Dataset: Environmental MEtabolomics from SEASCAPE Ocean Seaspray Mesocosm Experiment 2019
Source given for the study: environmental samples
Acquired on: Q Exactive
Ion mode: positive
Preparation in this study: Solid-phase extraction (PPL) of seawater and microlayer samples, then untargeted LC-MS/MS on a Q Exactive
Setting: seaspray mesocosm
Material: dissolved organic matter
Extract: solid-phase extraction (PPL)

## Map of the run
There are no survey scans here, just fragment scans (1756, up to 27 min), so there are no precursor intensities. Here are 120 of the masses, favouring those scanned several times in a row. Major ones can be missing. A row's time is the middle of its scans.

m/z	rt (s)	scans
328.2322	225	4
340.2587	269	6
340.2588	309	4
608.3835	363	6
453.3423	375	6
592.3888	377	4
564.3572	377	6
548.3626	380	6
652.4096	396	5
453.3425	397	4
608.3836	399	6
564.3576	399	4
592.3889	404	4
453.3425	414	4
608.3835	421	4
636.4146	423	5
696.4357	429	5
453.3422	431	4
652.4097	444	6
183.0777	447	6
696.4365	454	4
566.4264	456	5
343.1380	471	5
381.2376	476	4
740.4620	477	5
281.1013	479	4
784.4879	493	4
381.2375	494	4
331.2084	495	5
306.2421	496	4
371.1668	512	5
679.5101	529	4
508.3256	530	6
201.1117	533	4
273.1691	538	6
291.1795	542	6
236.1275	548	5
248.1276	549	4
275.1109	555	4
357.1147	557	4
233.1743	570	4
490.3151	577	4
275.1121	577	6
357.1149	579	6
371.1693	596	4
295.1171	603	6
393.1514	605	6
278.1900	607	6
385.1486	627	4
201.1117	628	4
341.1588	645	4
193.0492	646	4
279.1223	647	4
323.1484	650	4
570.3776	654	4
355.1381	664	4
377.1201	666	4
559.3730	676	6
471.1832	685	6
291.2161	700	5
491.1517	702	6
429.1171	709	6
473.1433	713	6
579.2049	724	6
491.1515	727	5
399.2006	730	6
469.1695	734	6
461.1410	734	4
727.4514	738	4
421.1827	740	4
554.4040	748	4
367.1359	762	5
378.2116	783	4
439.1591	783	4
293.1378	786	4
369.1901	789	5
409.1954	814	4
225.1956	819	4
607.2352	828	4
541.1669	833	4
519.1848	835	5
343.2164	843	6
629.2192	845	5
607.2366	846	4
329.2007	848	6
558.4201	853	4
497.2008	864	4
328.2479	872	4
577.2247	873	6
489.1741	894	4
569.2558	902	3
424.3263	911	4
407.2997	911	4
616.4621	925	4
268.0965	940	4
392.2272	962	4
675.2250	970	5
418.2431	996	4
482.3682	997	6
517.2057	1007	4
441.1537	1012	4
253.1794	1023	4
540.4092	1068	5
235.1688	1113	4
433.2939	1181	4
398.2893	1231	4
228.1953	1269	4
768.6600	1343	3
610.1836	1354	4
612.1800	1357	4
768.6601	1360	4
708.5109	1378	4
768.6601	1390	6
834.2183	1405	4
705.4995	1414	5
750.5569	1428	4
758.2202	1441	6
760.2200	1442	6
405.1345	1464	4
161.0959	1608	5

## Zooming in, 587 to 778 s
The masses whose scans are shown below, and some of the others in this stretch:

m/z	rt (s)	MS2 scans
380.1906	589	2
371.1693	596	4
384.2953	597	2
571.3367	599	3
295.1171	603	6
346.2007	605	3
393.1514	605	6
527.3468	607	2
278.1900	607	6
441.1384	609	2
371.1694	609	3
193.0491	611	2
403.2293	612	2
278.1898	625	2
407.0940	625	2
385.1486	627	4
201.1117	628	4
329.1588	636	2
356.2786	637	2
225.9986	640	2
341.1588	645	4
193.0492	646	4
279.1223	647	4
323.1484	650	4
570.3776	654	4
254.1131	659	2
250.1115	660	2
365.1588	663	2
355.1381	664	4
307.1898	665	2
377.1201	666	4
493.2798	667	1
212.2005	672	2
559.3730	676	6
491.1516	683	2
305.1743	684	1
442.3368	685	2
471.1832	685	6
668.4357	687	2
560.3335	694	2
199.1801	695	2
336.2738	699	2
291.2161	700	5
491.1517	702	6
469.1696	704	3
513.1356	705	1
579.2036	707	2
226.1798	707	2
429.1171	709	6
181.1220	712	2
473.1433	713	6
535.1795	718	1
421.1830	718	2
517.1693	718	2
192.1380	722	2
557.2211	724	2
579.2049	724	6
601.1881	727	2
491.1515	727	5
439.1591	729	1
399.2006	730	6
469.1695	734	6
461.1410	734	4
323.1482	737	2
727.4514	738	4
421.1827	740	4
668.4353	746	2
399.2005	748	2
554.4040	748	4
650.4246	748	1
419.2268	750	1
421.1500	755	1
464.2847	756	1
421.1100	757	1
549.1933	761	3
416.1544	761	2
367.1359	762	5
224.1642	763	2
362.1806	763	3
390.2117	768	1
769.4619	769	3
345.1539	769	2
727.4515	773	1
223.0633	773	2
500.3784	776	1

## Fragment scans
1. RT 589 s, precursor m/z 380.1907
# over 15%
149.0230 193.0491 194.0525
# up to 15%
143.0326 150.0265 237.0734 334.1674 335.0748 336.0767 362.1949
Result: [M+NH4]+ of C16H26O9; best candidate, uncertain: CC(O)CC(=O)OC(C)CC(=O)OC(C)CC(=O)OC(C)CC(=O)O. Another ion of the same compound would help confirm this. Confidence 0.52.

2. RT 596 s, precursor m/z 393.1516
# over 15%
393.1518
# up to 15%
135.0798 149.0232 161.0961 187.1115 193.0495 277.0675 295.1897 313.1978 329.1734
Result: Likely formula C18H26O8 ([M+Na]+, ion C18H26NaO8+). Confidence 0.88. Likely class: Benzene and substituted derivatives. A better scan would help confirm this.

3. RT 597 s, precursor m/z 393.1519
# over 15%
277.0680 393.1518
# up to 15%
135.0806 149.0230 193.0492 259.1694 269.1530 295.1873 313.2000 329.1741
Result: Likely formula C18H26O8 ([M+Na]+, ion C18H26NaO8+). Confidence 0.87. Likely class: Benzene and substituted derivatives. A better scan would help confirm this.

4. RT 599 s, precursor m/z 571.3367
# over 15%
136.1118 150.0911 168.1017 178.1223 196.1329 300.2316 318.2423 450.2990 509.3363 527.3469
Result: Likely formula C32H46N2O7 ([M+H]+, ion C32H47N2O7+). A better scan would help confirm this. Confidence 0.84.

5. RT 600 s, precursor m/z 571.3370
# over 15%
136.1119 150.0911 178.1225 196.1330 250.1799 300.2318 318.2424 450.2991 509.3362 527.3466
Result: Likely formula C32H46N2O7 ([M+H]+, ion C32H47N2O7+). A better scan would help confirm this. Confidence 0.81.

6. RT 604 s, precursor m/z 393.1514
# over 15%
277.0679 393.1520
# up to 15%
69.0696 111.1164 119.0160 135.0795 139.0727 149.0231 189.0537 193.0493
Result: Fragments: 277.0679 C12H14NaO6+, 193.0493 C10H9O4+. Tentative composition C18H26NaO8+. Confidence 0.51.

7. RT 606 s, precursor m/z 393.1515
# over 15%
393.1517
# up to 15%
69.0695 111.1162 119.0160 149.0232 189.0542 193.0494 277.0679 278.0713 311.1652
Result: Fragments: 277.0679 C12H14NaO6+, 193.0494 C10H9O4+, 189.0542 C11H9O3+, 149.0232 C8H5O3+, 111.1162 C8H15+, 69.0695 C5H9+. Tentative composition C18H26NaO8+. Confidence 0.51.

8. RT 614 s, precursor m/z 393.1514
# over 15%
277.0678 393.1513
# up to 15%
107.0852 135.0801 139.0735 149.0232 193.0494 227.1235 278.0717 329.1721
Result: Assigned ions: 277.0678 C12H14NaO6+, 193.0494 C10H9O4+, 149.0232 C8H5O3+, 139.0735 C6H12NaO2+, 135.0801 C9H11O+, 107.0852 C8H11+. Tentative composition C18H26NaO8+. Confidence 0.51.

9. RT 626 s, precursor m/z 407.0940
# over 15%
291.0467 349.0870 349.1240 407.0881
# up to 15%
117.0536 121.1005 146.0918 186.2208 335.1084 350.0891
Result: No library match. No formula scored well. Small ions: 146.0918 C5H12N3O2+, 121.1005 C9H13+.

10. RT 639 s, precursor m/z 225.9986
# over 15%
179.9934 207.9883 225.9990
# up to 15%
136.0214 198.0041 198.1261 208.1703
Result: Fragment formulas: 207.9883 C9H6NOS2+, 198.0041 C8H8NOS2+, 179.9934 C8H6NS2+. Likely 2-(1,3-benzothiazol-2-ylsulfanyl)acetic acid, O=C(O)CSc1nc2ccccc2s1 (C9H7NO2S2, [M+H]+). Confidence 0.79. Likely class: Benzothiazoles.
Structure candidates for C9H7NO2S2 [M+H]+, most likely first:
- 2-(1,3-benzothiazol-2-ylsulfanyl)acetic acid, O=C(O)CSc1nc2ccccc2s1, p=0.79
- something else, p=0.21

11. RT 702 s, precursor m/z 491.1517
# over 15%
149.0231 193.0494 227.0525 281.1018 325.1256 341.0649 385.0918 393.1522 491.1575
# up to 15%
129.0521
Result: Likely formula C22H28O11 ([M+Na]+, ion C22H28NaO11+). Another ion of the same compound would help confirm this. Confidence 0.79.

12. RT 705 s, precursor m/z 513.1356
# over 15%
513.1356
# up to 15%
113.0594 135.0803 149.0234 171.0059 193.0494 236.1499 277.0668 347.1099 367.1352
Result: Elutes with scan 11, and together they fit one molecule, C22H28O11, as [M+Na]+ there and [M+2Na-H]+ here. Without that clue: Fragments: 347.1099 C16H20NaO7+, 277.0668 C12H14NaO6+, 149.0234 C8H5O3+. Tentative composition C24H26NaO11+. Confidence 0.80.

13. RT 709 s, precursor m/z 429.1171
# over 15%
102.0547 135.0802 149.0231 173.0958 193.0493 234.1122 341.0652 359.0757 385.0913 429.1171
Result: Assigned ions: 385.0913 C20H17O8+, 341.0652 C18H13O7+, 149.0231 C8H5O3+. Likely formula C22H20O9 ([M+H]+, ion C22H21O9+). Confidence 0.83. Likely class: Carboxylic acids and derivatives.
Structure candidates for C22H20O9 [M+H]+, most likely first:
- O=C1OCCOCCOC(=O)c2cccc(c2)C(=O)OCCOC(=O)c2cccc1c2, p=0.27
- O=C1OCCOCCOC(=O)c2ccc(cc2)C(=O)OCCOC(=O)c2ccc1cc2, p=0.27
- something else, p=0.46

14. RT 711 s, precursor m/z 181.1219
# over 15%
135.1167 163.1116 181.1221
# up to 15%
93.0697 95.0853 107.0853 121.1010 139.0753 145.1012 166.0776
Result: Assigned product ions: 163.1116 C11H15O+, 135.1167 C10H15+. C11H16O2, seen as [M+H]+. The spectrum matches Dihydroactinidiolide, C1=C2C(C)(C)CCCC2(C)OC1=O (MSI level 2). Class: Benzofurans.

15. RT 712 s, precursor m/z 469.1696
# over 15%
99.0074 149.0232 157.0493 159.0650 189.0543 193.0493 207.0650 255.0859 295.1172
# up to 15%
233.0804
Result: Comes out with scan 11, and the two masses fit one molecule, C22H28O11, as [M+Na]+ there and [M+H]+ here. The ion is then C22H29O11+.

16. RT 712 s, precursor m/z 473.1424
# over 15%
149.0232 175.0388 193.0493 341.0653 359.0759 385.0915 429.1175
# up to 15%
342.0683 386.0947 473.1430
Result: Assigned product ions: 385.0915 C20H17O8+, 193.0493 C10H9O4+, 149.0232 C8H5O3+. Tentatively O=C1OCCOCCOC(=O)c2cccc(c2)C(=O)OCCOCCOC(=O)c2cccc1c2 or a related isomer (C24H24O10, [M+H]+). Confidence 0.52. Likely class: Carboxylic acids and derivatives.

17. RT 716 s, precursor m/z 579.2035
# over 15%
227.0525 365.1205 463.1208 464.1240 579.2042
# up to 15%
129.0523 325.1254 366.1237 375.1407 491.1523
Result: Assigned ions: 463.1208 C20H24NaO11+, 365.1205 C16H22NaO8+. Likely formula C26H36O13 ([M+Na]+, ion C26H36NaO13+). Confidence 0.97.

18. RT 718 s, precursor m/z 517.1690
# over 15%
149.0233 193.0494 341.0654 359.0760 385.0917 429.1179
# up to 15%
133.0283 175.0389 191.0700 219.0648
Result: Assigned product ions: 385.0917 C20H17O8+, 341.0654 C18H13O7+, 193.0494 C10H9O4+, 149.0233 C8H5O3+. Composition C26H29O11+; not identified further. Confidence 0.95. Likely class: Carboxylic acids and derivatives.

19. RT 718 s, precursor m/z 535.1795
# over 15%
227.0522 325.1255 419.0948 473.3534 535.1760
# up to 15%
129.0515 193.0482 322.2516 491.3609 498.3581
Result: Fragments: 419.0948 C18H20NaO10+, 325.1255 C14H22NaO7+, 227.0522 C8H12NaO6+, 193.0482 C10H9O4+, 129.0515 C4H10NaO3+. Tentative composition C24H32NaO12+. Confidence 0.51.

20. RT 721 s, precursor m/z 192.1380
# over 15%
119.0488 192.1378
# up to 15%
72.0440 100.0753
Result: Assigned ions: 119.0488 C8H7O+, 100.0753 C5H10NO+. Composition C12H18NO+; not identified further. Confidence 1.00. Likely class: Benzene and substituted derivatives.

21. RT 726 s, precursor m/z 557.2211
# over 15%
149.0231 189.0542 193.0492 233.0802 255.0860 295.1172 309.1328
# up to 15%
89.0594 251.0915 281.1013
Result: Appears at about the same time as scan 17, and the two masses fit one molecule, C26H36O13, as [M+Na]+ there and [M+H]+ here. The ion is then C26H37O13+.

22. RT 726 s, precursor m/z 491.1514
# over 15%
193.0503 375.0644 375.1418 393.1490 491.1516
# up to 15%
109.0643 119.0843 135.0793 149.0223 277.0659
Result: Tentative composition C22H28NaO11+. A better scan would help confirm this. Confidence 0.72.

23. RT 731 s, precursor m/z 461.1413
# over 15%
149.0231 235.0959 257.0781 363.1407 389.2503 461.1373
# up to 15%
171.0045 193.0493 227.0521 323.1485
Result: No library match. Tentative formulas, best first: C21H26NaO10+ 0.19; C21H24F3O8+ 0.13.

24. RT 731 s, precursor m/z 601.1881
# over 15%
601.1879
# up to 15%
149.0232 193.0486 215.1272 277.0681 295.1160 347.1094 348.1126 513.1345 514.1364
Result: This mass peaks at the same time as that of scan 17, and together they fit one molecule, C26H36O13, as [M+Na]+ there and [M+2Na-H]+ here. Going by this scan only: Assigned product ions: 513.1345 C24H26NaO11+, 347.1094 C16H20NaO7+, 295.1160 C15H19O6+, 277.0681 C12H14NaO6+, 215.1272 C11H19O4+, 193.0486 C10H9O4+. Likely formula C28H34O13 ([M+Na]+, ion C28H34NaO13+). Confidence 0.89.
Structure candidates for C28H34O13 [M+Na]+, most likely first:
- O=C(OCCOCCO)c1ccccc1C(=O)OCCOCCOC(=O)c1ccccc1C(=O)OCCOCCO, p=0.28
- O=C(OCCOCCO)c1ccc(C(=O)OCCOCCOC(=O)c2ccc(C(=O)OCCOCCO)cc2)cc1 (in silico), p=0.13
- something else, p=0.59

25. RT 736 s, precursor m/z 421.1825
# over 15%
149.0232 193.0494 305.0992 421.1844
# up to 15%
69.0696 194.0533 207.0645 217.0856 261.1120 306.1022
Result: Fragments: 305.0992 C14H18NaO6+, 261.1120 C15H17O4+, 217.0856 C13H13O3+, 207.0645 C11H11O4+, 193.0494 C10H9O4+, 149.0232 C8H5O3+. Likely formula C20H30O8 ([M+Na]+, ion C20H30NaO8+). Confidence 0.85. Likely class: Benzene and substituted derivatives.
Structure candidates for C20H30O8 [M+Na]+, most likely first:
- bis[2-(2-ethoxyethoxy)ethyl] benzene-1,2-dicarboxylate, CCOCCOCCOC(=O)c1ccccc1C(=O)OCCOCCOCC, p=0.17
- bis[2-(2-ethoxyethoxy)ethyl] benzene-1,3-dicarboxylate, CCOCCOCCOC(=O)c1cccc(C(=O)OCCOCCOCC)c1, p=0.09
- bis[2-(2-ethoxyethoxy)ethyl] benzene-1,4-dicarboxylate, CCOCCOCCOC(=O)c1ccc(C(=O)OCCOCCOCC)cc1, p=0.08
- bis[1-(1-ethoxyethoxy)ethyl] benzene-1,4-dicarboxylate, CCOC(C)OC(C)OC(=O)c1ccc(C(=O)OC(C)OC(C)OCC)cc1, p=0.05
- bis[2,2-bis(hydroxymethyl)butyl] benzene-1,4-dicarboxylate, CCC(CO)(CO)COC(=O)c1ccc(C(=O)OCC(CC)(CO)CO)cc1, p=0.04
- something else, p=0.57

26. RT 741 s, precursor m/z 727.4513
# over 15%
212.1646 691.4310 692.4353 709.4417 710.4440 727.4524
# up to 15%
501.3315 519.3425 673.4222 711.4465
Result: Fragments: 709.4417 C41H61N2O8+, 212.1646 C12H22NO2+. Likely formula C41H62N2O9 ([M+H]+, ion C41H63N2O9+). Confidence 0.72.

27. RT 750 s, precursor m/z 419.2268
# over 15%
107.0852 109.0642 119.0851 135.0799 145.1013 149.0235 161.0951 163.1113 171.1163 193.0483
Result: Fragment formulas: 193.0483 C10H9O4+, 135.0799 C9H11O+, 107.0852 C8H11+. Tentative composition C20H35O9+. Confidence 0.61.

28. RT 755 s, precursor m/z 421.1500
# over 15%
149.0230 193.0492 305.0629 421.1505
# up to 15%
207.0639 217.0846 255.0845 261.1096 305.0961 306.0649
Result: Tentative composition C21H25O9+. A better scan would help confirm this.

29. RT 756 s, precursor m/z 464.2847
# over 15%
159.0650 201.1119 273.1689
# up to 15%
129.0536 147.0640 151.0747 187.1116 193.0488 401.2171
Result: Fragment formulas: 201.1119 C10H17O4+, 159.0650 C7H11O4+. Likely formula C22H38O9 ([M+NH4]+, ion C22H42NO9+). Confidence 0.71.

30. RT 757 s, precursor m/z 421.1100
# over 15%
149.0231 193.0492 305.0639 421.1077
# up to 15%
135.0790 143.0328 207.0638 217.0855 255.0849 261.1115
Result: Likely formula C18H22O10 ([M+Na]+, ion C18H22NaO10+). Another ion of the same compound would help confirm this. Confidence 0.85.

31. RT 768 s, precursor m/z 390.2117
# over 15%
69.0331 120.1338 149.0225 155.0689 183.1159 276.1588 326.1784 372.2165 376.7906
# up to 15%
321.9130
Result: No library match. No formula scored well. Small ions: 149.0225 C8H5O3+, 69.0331 C4H5O+. Commonly read as 149.0225 (phthalate), though other structures fit.

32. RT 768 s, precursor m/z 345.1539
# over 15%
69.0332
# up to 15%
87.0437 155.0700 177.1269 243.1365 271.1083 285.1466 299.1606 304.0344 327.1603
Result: [M+H]+ of C16H24O8; best candidate, uncertain: CC1CC(=O)OC(C)CC(=O)OC(C)CC(=O)OC(C)CC(=O)O1. Another ion of the same compound would help confirm this. Confidence 0.64.

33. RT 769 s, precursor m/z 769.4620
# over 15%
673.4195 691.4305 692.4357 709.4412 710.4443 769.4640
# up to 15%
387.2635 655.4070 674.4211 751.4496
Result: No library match. No formula scored well. Neutral losses: H2O to 751.4496, C2H4O2 to 709.4412.

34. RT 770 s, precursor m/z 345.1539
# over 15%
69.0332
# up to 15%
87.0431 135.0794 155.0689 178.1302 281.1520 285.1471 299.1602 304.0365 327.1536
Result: [M+H]+ of C16H24O8; best candidate, uncertain: CC1CC(=O)OC(C)CC(=O)OC(C)CC(=O)OC(C)CC(=O)O1. Another ion of the same compound would help confirm this. Confidence 0.64.

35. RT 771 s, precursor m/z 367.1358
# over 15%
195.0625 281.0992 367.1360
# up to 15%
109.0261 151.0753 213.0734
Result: Assigned product ions: 281.0992 C12H18NaO6+, 195.0625 C8H12NaO4+. Composition C16H24NaO8+; not identified further. Confidence 0.97.

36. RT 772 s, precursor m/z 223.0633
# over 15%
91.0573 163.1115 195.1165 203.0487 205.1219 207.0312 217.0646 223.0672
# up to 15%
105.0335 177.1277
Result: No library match. No formula scored well.

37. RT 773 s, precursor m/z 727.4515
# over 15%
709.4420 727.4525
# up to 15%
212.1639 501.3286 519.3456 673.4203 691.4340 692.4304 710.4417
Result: Assigned product ions: 709.4420 C41H61N2O8+, 212.1639 C12H22NO2+. Likely formula C41H62N2O9 ([M+H]+, ion C41H63N2O9+). Confidence 0.76.

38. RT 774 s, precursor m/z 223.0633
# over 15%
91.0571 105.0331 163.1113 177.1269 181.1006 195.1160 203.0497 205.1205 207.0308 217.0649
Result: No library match. No formula scored well.

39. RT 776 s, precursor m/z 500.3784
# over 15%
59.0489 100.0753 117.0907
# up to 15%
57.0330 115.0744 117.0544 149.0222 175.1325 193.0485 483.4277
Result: Peaks explained: 117.0907 C6H13O2+, 59.0489 C3H7O+. Likely PPG (8), CC(O)COC(C)COC(C)COC(C)COC(C)COC(C)COC(C)COC(C)CO (C24H50O9, [M+NH4]+). Confidence 0.70. Likely class: Organooxygen compounds.
Structure candidates for C24H50O9 [M+NH4]+, most likely first:
- PPG (8), CC(O)COC(C)COC(C)COC(C)COC(C)COC(C)COC(C)COC(C)CO, p=0.70
- CC(O)COC(C)COC(C)COC(C)COCC(C)OCC(C)OCC(C)OCC(C)O, p=0.06
- something else, p=0.24

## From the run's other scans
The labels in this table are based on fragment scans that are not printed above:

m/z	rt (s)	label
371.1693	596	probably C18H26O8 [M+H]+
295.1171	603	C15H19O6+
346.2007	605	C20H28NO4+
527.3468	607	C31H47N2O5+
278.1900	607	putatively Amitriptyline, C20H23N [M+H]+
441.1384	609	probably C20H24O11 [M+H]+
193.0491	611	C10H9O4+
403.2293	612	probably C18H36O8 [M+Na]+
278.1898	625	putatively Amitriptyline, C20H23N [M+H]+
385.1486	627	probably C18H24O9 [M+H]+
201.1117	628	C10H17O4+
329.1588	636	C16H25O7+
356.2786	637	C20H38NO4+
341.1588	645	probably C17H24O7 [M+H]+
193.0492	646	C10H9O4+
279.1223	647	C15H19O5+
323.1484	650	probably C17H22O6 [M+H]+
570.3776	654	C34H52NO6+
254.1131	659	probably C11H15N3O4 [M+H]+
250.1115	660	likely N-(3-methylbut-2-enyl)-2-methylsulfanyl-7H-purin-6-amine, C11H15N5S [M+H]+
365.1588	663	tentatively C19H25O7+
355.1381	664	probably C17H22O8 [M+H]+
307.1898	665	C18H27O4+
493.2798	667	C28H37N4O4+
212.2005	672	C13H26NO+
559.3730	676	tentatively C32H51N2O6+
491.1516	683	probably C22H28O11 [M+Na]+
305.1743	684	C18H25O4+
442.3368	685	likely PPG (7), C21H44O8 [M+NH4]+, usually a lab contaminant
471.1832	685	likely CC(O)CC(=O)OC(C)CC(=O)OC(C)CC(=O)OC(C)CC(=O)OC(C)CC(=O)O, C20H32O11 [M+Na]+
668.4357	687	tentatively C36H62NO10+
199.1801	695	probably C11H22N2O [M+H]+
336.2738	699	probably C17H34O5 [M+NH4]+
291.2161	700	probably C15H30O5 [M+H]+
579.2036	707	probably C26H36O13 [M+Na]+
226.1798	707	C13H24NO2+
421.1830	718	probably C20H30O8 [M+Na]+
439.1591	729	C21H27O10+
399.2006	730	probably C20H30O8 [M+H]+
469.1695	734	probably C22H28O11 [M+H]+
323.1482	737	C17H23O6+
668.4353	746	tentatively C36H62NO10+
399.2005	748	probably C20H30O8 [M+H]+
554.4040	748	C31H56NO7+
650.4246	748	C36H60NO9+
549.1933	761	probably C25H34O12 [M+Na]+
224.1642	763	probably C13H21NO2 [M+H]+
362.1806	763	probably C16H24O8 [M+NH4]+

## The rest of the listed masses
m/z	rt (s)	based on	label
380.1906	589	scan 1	tentatively CC(O)CC(=O)OC(C)CC(=O)OC(C)CC(=O)OC(C)CC(=O)O, C16H26O9 [M+NH4]+
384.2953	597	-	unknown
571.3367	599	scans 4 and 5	probably C32H46N2O7 [M+H]+
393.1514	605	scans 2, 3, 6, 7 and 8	probably C18H26O8 [M+Na]+
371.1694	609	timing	probably [M+H]+ of the molecule that gives 393.1514 (C18H26O8)
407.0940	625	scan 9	unknown
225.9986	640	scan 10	likely 2-(1,3-benzothiazol-2-ylsulfanyl)acetic acid, C9H7NO2S2 [M+H]+, usually a lab contaminant
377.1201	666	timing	probably [M+Na]+ of the molecule that gives 355.1381 (C17H22O8)
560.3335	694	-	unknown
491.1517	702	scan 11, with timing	probably [M+Na]+ of the molecule that gives 469.1696 (C22H28O11)
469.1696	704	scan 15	probably C22H28O11 [M+H]+
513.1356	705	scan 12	tentatively C24H26NaO11+
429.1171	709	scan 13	probably C22H20O9 [M+H]+
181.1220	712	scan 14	putatively Dihydroactinidiolide, C11H16O2 [M+H]+
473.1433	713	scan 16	tentatively O=C1OCCOCCOC(=O)c2cccc(c2)C(=O)OCCOCCOC(=O)c2cccc1c2 or an isomer, C24H24O10 [M+H]+, usually a lab contaminant
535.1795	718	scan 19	tentatively C24H32NaO12+
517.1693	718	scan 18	C26H29O11+
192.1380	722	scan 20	C12H18NO+
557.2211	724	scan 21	probably C26H36O13 [M+H]+
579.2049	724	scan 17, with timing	probably [M+Na]+ of the molecule that gives 557.2211 (C26H36O13)
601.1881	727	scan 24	probably C28H34O13 [M+Na]+
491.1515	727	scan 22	tentatively C22H28NaO11+
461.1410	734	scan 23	unknown
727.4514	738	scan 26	probably C41H62N2O9 [M+H]+
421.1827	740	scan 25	probably C20H30O8 [M+Na]+
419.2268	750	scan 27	tentatively C20H35O9+
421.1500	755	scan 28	tentatively C21H25O9+
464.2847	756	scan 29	probably C22H38O9 [M+NH4]+
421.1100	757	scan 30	probably C18H22O10 [M+Na]+
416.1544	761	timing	probably [M+NH4]+ of the molecule that gives 421.1100 (C18H22O10)
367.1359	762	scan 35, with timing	probably [M+Na]+ of the molecule that gives 362.1806 (C16H24O8)
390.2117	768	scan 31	unknown
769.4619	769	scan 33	unknown
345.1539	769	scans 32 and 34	tentatively CC1CC(=O)OC(C)CC(=O)OC(C)CC(=O)OC(C)CC(=O)O1, C16H24O8 [M+H]+
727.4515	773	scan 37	probably C41H62N2O9 [M+H]+
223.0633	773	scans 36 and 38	unknown
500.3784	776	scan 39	likely PPG (8), C24H50O9 [M+NH4]+, usually a lab contaminant

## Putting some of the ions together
- At 605 s, 2 masses probably come from one molecule, C18H26O8: 393.1514 [M+Na]+ and 371.1694 [M+H]+.
- At 664 s, 2 masses probably come from one molecule, C17H22O8: 355.1381 [M+H]+ and 377.1201 [M+Na]+.
- At 704 s, 2 masses probably come from one molecule, C22H28O11: 469.1696 [M+H]+ and 491.1517 [M+Na]+.
- At 724 s, 2 masses probably come from one molecule, C26H36O13: 557.2211 [M+H]+ and 579.2049 [M+Na]+.
- At 757 s, 2 masses probably come from one molecule, C18H22O10: 421.1100 [M+Na]+ and 416.1544 [M+NH4]+.
- At 763 s, 2 masses probably come from one molecule, C16H24O8: 362.1806 [M+NH4]+ and 367.1359 [M+Na]+.